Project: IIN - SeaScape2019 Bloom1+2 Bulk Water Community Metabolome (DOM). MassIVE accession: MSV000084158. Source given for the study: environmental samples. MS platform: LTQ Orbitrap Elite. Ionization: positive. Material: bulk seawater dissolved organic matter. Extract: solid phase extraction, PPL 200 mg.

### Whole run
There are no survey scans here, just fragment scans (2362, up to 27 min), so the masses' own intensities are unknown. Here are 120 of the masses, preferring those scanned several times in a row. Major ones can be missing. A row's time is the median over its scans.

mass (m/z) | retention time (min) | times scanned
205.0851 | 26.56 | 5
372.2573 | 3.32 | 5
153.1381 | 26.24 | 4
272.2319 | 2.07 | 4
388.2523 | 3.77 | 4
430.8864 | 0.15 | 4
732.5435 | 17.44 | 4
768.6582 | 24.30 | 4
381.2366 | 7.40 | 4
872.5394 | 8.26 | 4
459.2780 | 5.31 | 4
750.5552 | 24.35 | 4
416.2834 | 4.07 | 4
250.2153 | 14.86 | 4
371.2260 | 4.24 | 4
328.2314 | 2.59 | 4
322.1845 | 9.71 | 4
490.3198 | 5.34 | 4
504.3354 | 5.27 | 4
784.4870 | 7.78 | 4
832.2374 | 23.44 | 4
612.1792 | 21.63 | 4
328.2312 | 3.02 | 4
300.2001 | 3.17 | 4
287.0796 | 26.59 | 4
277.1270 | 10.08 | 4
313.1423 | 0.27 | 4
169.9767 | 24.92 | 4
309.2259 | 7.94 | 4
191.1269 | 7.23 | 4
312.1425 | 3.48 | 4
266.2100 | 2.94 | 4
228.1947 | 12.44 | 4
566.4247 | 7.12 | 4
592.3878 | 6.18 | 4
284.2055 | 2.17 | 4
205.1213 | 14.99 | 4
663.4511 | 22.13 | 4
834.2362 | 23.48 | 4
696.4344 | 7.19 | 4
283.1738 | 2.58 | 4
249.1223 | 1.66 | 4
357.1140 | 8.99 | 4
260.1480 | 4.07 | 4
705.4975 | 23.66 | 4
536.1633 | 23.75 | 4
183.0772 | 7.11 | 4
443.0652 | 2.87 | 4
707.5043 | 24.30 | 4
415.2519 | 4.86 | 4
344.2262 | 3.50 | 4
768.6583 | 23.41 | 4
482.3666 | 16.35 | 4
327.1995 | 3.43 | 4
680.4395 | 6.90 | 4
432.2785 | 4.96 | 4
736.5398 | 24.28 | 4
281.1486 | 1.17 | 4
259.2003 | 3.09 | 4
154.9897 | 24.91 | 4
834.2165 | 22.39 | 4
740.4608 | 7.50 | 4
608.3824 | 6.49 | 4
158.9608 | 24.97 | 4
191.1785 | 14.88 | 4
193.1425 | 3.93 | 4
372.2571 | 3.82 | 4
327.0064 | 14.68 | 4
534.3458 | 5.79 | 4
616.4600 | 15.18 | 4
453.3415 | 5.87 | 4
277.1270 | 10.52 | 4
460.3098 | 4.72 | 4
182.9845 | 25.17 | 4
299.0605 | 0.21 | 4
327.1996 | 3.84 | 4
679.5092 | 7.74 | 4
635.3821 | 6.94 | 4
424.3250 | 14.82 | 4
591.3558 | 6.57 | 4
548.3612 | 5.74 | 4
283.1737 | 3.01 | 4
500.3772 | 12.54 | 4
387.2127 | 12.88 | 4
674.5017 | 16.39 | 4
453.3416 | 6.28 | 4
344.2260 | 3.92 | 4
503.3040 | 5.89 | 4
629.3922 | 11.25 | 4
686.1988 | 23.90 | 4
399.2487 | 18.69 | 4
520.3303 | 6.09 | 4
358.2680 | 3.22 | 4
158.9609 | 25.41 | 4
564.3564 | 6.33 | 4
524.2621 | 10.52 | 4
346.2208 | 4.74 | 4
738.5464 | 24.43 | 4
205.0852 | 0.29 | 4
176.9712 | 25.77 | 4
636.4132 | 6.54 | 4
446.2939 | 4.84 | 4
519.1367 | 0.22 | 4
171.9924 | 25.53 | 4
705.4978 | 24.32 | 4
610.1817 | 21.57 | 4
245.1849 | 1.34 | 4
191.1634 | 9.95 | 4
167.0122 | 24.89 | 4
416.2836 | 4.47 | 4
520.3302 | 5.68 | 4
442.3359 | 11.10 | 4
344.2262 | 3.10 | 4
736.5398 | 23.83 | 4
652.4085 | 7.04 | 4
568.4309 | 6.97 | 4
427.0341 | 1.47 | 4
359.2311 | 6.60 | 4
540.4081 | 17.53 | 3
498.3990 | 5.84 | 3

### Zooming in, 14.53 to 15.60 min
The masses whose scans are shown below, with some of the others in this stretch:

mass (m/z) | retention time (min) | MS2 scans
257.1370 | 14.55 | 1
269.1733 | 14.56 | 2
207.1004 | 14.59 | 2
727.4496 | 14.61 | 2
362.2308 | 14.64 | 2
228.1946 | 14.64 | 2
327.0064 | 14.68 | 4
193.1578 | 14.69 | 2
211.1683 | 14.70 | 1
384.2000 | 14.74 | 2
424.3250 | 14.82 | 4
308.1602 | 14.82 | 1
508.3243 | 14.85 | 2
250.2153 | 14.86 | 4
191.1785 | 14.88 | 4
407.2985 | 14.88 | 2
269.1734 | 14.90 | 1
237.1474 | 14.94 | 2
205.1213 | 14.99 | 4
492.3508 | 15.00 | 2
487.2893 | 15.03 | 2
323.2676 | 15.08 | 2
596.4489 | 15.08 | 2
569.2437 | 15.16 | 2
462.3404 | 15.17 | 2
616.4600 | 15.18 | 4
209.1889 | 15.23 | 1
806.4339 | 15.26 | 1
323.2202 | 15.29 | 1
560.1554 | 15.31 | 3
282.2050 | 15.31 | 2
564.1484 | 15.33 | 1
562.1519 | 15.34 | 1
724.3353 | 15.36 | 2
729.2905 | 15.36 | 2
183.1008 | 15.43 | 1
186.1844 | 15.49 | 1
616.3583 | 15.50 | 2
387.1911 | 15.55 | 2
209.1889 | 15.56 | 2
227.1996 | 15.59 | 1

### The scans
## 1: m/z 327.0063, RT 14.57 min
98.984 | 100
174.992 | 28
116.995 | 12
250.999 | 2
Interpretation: Ion formula probably C9H19Cl3O4P+. (p = 0.88) Likely class: Organic phosphoric acids and derivatives.

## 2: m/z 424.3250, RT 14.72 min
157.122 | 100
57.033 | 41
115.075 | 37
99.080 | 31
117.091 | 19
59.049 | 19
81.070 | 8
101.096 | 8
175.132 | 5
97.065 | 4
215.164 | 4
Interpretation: Tentatively C=CCOCC(C)OCC(C)OCC(C)OCC(C)OCC(C)OCC(C)O (C21H42O7, [M+NH4]+). (p = 0.62). Likely class: Organooxygen compounds.
Peaks: 57.033: C3H5O+ | 59.049: C3H7O+ | 81.070: C6H9+ | 97.065: C6H9O+ | 99.080: C6H11O+ | 101.096: C6H13O+ | 115.075: C6H11O2+ | 117.091: C6H13O2+ | 157.122: C9H17O2+ | 175.132: C9H19O3+
Structure candidates for C21H42O7 [M+NH4]+, most likely first: C=CCOCC(C)OCC(C)OCC(C)OCC(C)OCC(C)OCC(C)O: 0.62 | C=CCOC(C)COC(C)COC(C)COC(C)COC(C)COC(C)CO (in silico): 0.03 | other: 0.35

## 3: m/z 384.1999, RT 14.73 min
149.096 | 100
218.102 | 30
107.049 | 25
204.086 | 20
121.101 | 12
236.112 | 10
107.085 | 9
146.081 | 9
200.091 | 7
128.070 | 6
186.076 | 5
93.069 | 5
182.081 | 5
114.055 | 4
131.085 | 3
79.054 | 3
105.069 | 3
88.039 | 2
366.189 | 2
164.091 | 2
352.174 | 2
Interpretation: Ion formula C19H30NO7+; adduct and structure open. (p = 0.95).
Peaks: 93.069: C7H9+ | 107.049: C7H7O+ | 107.085: C8H11+ | 121.101: C9H13+ | 128.070: C6H10NO2+ | 146.081: C6H12NO3+ | 149.096: C10H13O+ | 182.081: C9H12NO3+ | 186.076: C8H12NO4+ | 200.091: C9H14NO4+ | 204.086: C8H14NO5+ | 218.102: C9H16NO5+ | 236.112: C9H18NO6+

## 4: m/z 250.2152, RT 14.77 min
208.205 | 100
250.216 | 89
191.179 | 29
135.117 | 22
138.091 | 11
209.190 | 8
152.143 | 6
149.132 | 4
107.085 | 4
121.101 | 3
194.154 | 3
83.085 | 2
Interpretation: Ion formula C16H28NO+; adduct and structure open. (p = 0.99).
Peaks: 135.117: C10H15+ | 138.091: C8H12NO+ | 149.132: C11H17+ | 152.143: C10H18N+ (C6H10O lost) | 191.179: C14H23+ (C2H5NO lost) | 208.205: C14H26N+ (C2H2O lost) | 209.190: C14H25O+ (C2H3N lost) | 250.216: precursor

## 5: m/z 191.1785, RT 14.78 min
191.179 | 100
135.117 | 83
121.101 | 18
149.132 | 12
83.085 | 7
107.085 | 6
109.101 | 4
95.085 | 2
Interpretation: Ion formula C14H23+; adduct and structure open. (p = 1.00).
Peaks: 83.085: C6H11+ | 107.085: C8H11+ (C6H12 lost) | 109.101: C8H13+ (C6H10 lost) | 121.101: C9H13+ (C5H10 lost) | 135.117: C10H15+ (C4H8 lost) | 149.132: C11H17+ (C3H6 lost) | 191.179: precursor

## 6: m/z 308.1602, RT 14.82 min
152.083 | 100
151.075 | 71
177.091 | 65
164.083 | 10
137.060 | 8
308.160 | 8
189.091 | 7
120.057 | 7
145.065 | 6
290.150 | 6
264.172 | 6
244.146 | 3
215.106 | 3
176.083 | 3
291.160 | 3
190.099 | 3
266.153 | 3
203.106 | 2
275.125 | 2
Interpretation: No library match. Tentative formulas, best first: C13H27NO5P+ 0.08. By mass alone: 151.075 C9H11O2+, 137.060 C8H9O2+.

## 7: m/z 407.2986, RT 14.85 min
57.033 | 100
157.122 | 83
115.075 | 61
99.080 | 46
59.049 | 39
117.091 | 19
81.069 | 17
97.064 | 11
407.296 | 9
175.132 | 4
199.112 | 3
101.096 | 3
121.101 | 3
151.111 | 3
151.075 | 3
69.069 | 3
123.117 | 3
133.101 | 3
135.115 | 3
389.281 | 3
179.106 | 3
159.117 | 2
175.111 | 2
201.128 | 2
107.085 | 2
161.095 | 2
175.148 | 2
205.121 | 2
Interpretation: Appears at about the same time as scan 2, and together they fit one molecule, C21H42O7, as [M+NH4]+ there and [M+H]+ here. Tentatively C=CCOCC(C)OCC(C)OCC(C)OCC(C)OCC(C)OCC(C)O (C21H42O7, [M+H]+). (p = 0.54). Likely class: Organooxygen compounds.
Peaks: 57.033: C3H5O+ | 59.049: C3H7O+ | 81.069: C6H9+ | 97.064: C6H9O+ | 99.080: C6H11O+ | 115.075: C6H11O2+ | 117.091: C6H13O2+ | 157.122: C9H17O2+ | 407.296: precursor
Structure candidates for C21H42O7 [M+H]+, most likely first: C=CCOCC(C)OCC(C)OCC(C)OCC(C)OCC(C)OCC(C)O: 0.54 | other: 0.46

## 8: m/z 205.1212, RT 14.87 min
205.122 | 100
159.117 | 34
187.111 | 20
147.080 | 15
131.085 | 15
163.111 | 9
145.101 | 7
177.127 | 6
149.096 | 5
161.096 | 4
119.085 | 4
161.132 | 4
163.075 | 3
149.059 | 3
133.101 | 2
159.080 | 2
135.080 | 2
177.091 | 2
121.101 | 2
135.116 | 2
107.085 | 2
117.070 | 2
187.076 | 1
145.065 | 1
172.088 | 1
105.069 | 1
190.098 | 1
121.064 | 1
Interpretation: Ion formula C13H17O2+; adduct and structure open. (p = 1.00).
Peaks: 107.085: C8H11+ (C5H6O2 lost) | 117.070: C9H9+ (C4H8O2 lost) | 119.085: C9H11+ (C4H6O2 lost) | 121.101: C9H13+ (C4H4O2 lost) | 131.085: C10H11+ (C3H6O2 lost) | 133.101: C10H13+ (C3H4O2 lost) | 135.080: C9H11O+ (C4H6O lost) | 135.116: C10H15+ (C3H2O2 lost) | 145.101: C11H13+ (C2H4O2 lost) | 147.080: C10H11O+ (C3H6O lost) | 149.059: C9H9O2+ (C4H8 lost) | 149.096: C10H13O+ (C3H4O lost) | 159.080: C11H11O+ (C2H6O lost) | 159.117: C12H15+ (CH2O2 lost) | 161.096: C11H13O+ (C2H4O lost) | 161.132: C12H17+ (CO2 lost) | 163.075: C10H11O2+ (C3H6 lost) | 163.111: C11H15O+ (C2H2O lost) | 177.091: C11H13O2+ (C2H4 lost) | 177.127: C12H17O+ (CO lost) | 187.111: C13H15O+ (H2O lost) | 205.122: precursor

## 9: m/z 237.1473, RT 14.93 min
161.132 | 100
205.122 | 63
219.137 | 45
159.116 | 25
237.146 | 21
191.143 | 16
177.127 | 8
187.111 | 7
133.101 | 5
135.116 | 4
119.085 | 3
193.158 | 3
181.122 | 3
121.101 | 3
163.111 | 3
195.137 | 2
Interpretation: Ion formula C14H21O3+; adduct and structure open. (p = 1.00).
Peaks: 133.101: C10H13+ | 135.116: C10H15+ | 159.116: C12H15+ (C2H6O3 lost) | 161.132: C12H17+ (C2H4O3 lost) | 177.127: C12H17O+ (C2H4O2 lost) | 187.111: C13H15O+ | 191.143: C13H19O+ (CH2O2 lost) | 205.122: C13H17O2+ (CH4O lost) | 219.137: C14H19O2+ (H2O lost) | 237.146: precursor

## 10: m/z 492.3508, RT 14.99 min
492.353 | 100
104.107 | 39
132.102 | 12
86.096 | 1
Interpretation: Ion formula probably C25H50NO8+. (p = 0.57).
Peaks: 104.107: C5H14NO+ | 132.102: C6H14NO2+ | 492.353: precursor

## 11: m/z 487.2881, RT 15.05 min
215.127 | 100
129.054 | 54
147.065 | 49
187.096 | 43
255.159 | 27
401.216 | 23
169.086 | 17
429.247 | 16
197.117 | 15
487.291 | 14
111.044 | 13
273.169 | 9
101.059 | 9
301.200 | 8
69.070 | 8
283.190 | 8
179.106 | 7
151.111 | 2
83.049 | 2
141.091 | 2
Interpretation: Ion formula probably C25H43O9+. (p = 0.78).
Peaks: 69.070: C5H9+ | 101.059: C5H9O2+ | 111.044: C6H7O2+ | 129.054: C6H9O3+ | 147.065: C6H11O4+ | 169.086: C9H13O3+ | 179.106: C11H15O2+ | 187.096: C9H15O4+ | 197.117: C11H17O3+ | 215.127: C11H19O4+ | 255.159: C14H23O4+ | 273.169: C14H25O5+ | 283.190: C16H27O4+ | 301.200: C16H29O5+ | 401.216: C20H33O8+ (C5H10O lost) | 429.247: C22H37O8+ (C3H6O lost) | 487.291: precursor

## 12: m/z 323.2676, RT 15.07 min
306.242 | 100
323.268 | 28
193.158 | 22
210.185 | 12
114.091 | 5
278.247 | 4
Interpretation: Ion formula C19H35N2O2+; adduct and structure open. (p = 0.96).
Peaks: 114.091: C6H12NO+ | 193.158: C13H21O+ | 210.185: C13H24NO+ | 306.242: C19H32NO2+ (NH3 lost) | 323.268: precursor

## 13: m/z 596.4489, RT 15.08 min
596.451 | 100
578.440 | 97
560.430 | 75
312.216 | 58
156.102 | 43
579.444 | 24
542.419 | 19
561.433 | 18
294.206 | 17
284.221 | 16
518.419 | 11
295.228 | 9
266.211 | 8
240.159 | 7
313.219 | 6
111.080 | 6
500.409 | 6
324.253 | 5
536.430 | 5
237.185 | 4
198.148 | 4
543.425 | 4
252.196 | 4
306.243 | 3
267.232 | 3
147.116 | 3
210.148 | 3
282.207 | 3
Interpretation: Ion formula C34H62NO7+; adduct and structure open. (p = 0.91).
Peaks: 111.080: C7H11O+ | 156.102: C8H14NO2+ | 198.148: C11H20NO2+ | 237.185: C15H25O2+ | 240.159: C13H22NO3+ | 266.211: C16H28NO2+ | 284.221: C16H30NO3+ | 294.206: C17H28NO3+ | 312.216: C17H30NO4+ | 324.253: C19H34NO3+ | 500.409: C32H54NO3+ | 518.419: C32H56NO4+ (C2H6O3 lost) | 536.430: C32H58NO5+ (C2H4O2 lost) | 542.419: C34H56NO4+ (3 H2O lost) | 560.430: C34H58NO5+ (2 H2O lost) | 578.440: C34H60NO6+ (H2O lost) | 596.451: precursor

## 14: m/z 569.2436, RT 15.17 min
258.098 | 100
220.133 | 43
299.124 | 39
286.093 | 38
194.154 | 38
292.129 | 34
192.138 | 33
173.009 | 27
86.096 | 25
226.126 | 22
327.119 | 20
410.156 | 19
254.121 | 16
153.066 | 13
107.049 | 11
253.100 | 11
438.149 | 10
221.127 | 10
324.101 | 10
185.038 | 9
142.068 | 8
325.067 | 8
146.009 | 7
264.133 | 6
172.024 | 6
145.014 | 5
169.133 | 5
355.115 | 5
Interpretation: C26H41N4O6S2+; most likely C26H40N4O6S2 as [M+H]+. No structure assigned. (p = 0.79).
Peaks: 86.096: C5H12N+ | 107.049: C7H7O+ | 142.068: C7H12NS+ | 153.066: C7H9N2O2+ | 169.133: C9H17N2O+ | 192.138: C12H18NO+ | 194.154: C12H20NO+ | 220.133: C13H18NO2+ | 221.127: C12H17N2O2+ | 226.126: C12H20NOS+ | 254.121: C13H20NO2S+ | 264.133: C13H18N3O3+ | 286.093: C13H20NO2S2+ | 292.129: C14H18N3O4+ | 324.101: C14H18N3O4S+ | 325.067: C14H17N2O3S2+ | 410.156: C19H28N3O3S2+ | 438.149: C20H28N3O4S2+

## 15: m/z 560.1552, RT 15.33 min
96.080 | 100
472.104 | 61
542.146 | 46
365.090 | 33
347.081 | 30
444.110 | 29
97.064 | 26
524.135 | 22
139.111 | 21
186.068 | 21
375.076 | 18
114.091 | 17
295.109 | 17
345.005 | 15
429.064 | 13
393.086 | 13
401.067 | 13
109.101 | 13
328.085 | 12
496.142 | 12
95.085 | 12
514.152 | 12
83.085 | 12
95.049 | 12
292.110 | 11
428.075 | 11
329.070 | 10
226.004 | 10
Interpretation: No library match. Tentative formulas, best first: C30H27ClN3O6+ 0.09. Mass differences fit H2O to 542.146, 2 H2O to 524.135, CH2O2 to 514.152, CH2O2 + H2O to 496.142. By mass alone: 139.111 C9H15O+, 114.091 C6H12NO+, 109.101 C8H13+, 97.064 C6H9O+, 96.080 C6H10N+, 95.085 C7H11+, 95.049 C6H7O+, 83.085 C6H11+.

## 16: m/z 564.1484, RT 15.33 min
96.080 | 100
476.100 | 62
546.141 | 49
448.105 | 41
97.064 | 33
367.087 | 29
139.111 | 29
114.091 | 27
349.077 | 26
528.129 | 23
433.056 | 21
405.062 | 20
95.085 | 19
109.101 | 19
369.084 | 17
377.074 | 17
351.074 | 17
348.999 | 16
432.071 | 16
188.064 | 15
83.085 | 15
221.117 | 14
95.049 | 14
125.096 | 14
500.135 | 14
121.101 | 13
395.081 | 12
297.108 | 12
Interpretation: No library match. No confident formula. Mass differences fit 2 H2O to 528.129. By mass alone: 139.111 C9H15O+, 125.096 C8H13O+, 121.101 C9H13+, 114.091 C6H12NO+, 109.101 C8H13+, 97.064 C6H9O+, 96.080 C6H10N+, 95.085 C7H11+, 95.049 C6H7O+, 83.085 C6H11+.

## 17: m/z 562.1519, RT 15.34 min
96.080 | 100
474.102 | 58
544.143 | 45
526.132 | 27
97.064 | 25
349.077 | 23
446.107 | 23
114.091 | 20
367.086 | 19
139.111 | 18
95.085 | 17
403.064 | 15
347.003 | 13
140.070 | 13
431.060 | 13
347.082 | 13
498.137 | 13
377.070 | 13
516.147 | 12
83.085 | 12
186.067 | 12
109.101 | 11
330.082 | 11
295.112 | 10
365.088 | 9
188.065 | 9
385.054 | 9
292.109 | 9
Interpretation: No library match. Tentative formulas, best first: C24H29NNaO13+ 0.26. Mass differences fit H2O to 544.143, 2 H2O to 526.132, CH2O2 to 516.147, CH2O2 + H2O to 498.137. By mass alone: 140.070 C7H10NO2+, 139.111 C9H15O+, 114.091 C6H12NO+, 109.101 C8H13+, 97.064 C6H9O+, 96.080 C6H10N+, 95.085 C7H11+, 83.085 C6H11+.

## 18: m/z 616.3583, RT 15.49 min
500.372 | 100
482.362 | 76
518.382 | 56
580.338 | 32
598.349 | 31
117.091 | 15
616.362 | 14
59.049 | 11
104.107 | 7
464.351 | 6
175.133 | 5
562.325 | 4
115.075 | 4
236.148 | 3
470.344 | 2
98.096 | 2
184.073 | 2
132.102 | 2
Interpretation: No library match. Tentative formulas, best first: C33H55KNO7+ 0.13; C32H55ClNO8+ 0.12. Mass differences fit H2O to 598.349, 2 H2O to 580.338, H3PO4 to 518.382. By mass alone: 117.091 C6H13O2+, 104.107 C5H14NO+, 59.049 C3H7O+.

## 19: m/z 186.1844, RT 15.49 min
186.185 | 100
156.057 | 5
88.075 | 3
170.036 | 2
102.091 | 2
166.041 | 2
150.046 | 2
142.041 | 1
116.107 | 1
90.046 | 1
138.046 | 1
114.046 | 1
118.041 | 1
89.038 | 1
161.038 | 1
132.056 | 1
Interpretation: Ion formula probably C11H24NO+. This spectrum alone may not be enough to confirm it.

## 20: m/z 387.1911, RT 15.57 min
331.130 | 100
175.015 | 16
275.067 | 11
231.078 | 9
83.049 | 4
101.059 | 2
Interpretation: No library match. Tentative formulas, best first: C19H32O6P+ 0.56; C24H28NaO3+ 0.10. Assuming C19H32O6P+: assigned product ions: 331.130 C15H24O6P+, 275.067 C11H16O6P+, 231.078 C10H16O4P+, 175.015 C6H8O4P+. Mass differences fit C4H8 to 331.130.

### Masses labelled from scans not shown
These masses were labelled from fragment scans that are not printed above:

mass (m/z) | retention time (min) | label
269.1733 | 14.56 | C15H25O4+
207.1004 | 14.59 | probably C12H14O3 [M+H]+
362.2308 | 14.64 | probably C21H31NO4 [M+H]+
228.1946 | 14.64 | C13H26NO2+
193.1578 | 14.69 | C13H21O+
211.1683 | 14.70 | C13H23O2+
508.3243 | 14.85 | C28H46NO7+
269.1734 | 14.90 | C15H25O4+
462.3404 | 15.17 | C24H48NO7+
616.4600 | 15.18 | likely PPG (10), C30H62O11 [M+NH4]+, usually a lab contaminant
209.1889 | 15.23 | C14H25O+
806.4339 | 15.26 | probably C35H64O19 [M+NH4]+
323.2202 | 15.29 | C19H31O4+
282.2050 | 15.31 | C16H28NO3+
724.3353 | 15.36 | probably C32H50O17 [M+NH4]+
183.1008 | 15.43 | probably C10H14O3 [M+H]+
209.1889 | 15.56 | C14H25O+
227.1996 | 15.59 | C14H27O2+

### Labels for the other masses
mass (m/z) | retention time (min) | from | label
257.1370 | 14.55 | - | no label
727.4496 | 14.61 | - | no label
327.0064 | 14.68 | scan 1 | tentatively C9H19Cl3O4P+
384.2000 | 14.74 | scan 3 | C19H30NO7+
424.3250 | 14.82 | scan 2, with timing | probably [M+NH4]+ of the molecule that gives 407.2985 (tentatively C=CCOCC(C)OCC(C)OCC(C)OCC(C)OCC(C)OCC(C)O), usually a lab contaminant
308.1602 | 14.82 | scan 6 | no label
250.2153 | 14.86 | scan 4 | C16H28NO+
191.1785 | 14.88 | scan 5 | C14H23+
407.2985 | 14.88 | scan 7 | tentatively C=CCOCC(C)OCC(C)OCC(C)OCC(C)OCC(C)OCC(C)O, C21H42O7 [M+H]+, usually a lab contaminant
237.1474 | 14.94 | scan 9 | C14H21O3+
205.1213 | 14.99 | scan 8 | C13H17O2+
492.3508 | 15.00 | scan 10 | tentatively C25H50NO8+
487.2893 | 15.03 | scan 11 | tentatively C25H43O9+
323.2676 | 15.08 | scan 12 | C19H35N2O2+
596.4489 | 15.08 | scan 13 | C34H62NO7+
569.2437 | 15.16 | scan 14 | probably C26H40N4O6S2 [M+H]+
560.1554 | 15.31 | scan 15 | no label
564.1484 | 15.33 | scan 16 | no label
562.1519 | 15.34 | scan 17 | no label
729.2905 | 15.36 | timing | probably [M+Na]+ of the molecule that gives 724.3353 (C32H50O17)
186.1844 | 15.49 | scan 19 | tentatively C11H24NO+
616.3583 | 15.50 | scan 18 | no label
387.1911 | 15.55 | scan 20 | no label

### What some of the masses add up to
- At 14.88 min, 2 masses probably come from one molecule, tentatively C=CCOCC(C)OCC(C)OCC(C)OCC(C)OCC(C)OCC(C)O (C21H42O7), usually a lab contaminant: 407.2985 [M+H]+ and 424.3250 [M+NH4]+.
- At 15.36 min, 2 masses probably come from one molecule, C32H50O17: 724.3353 [M+NH4]+ and 729.2905 [M+Na]+.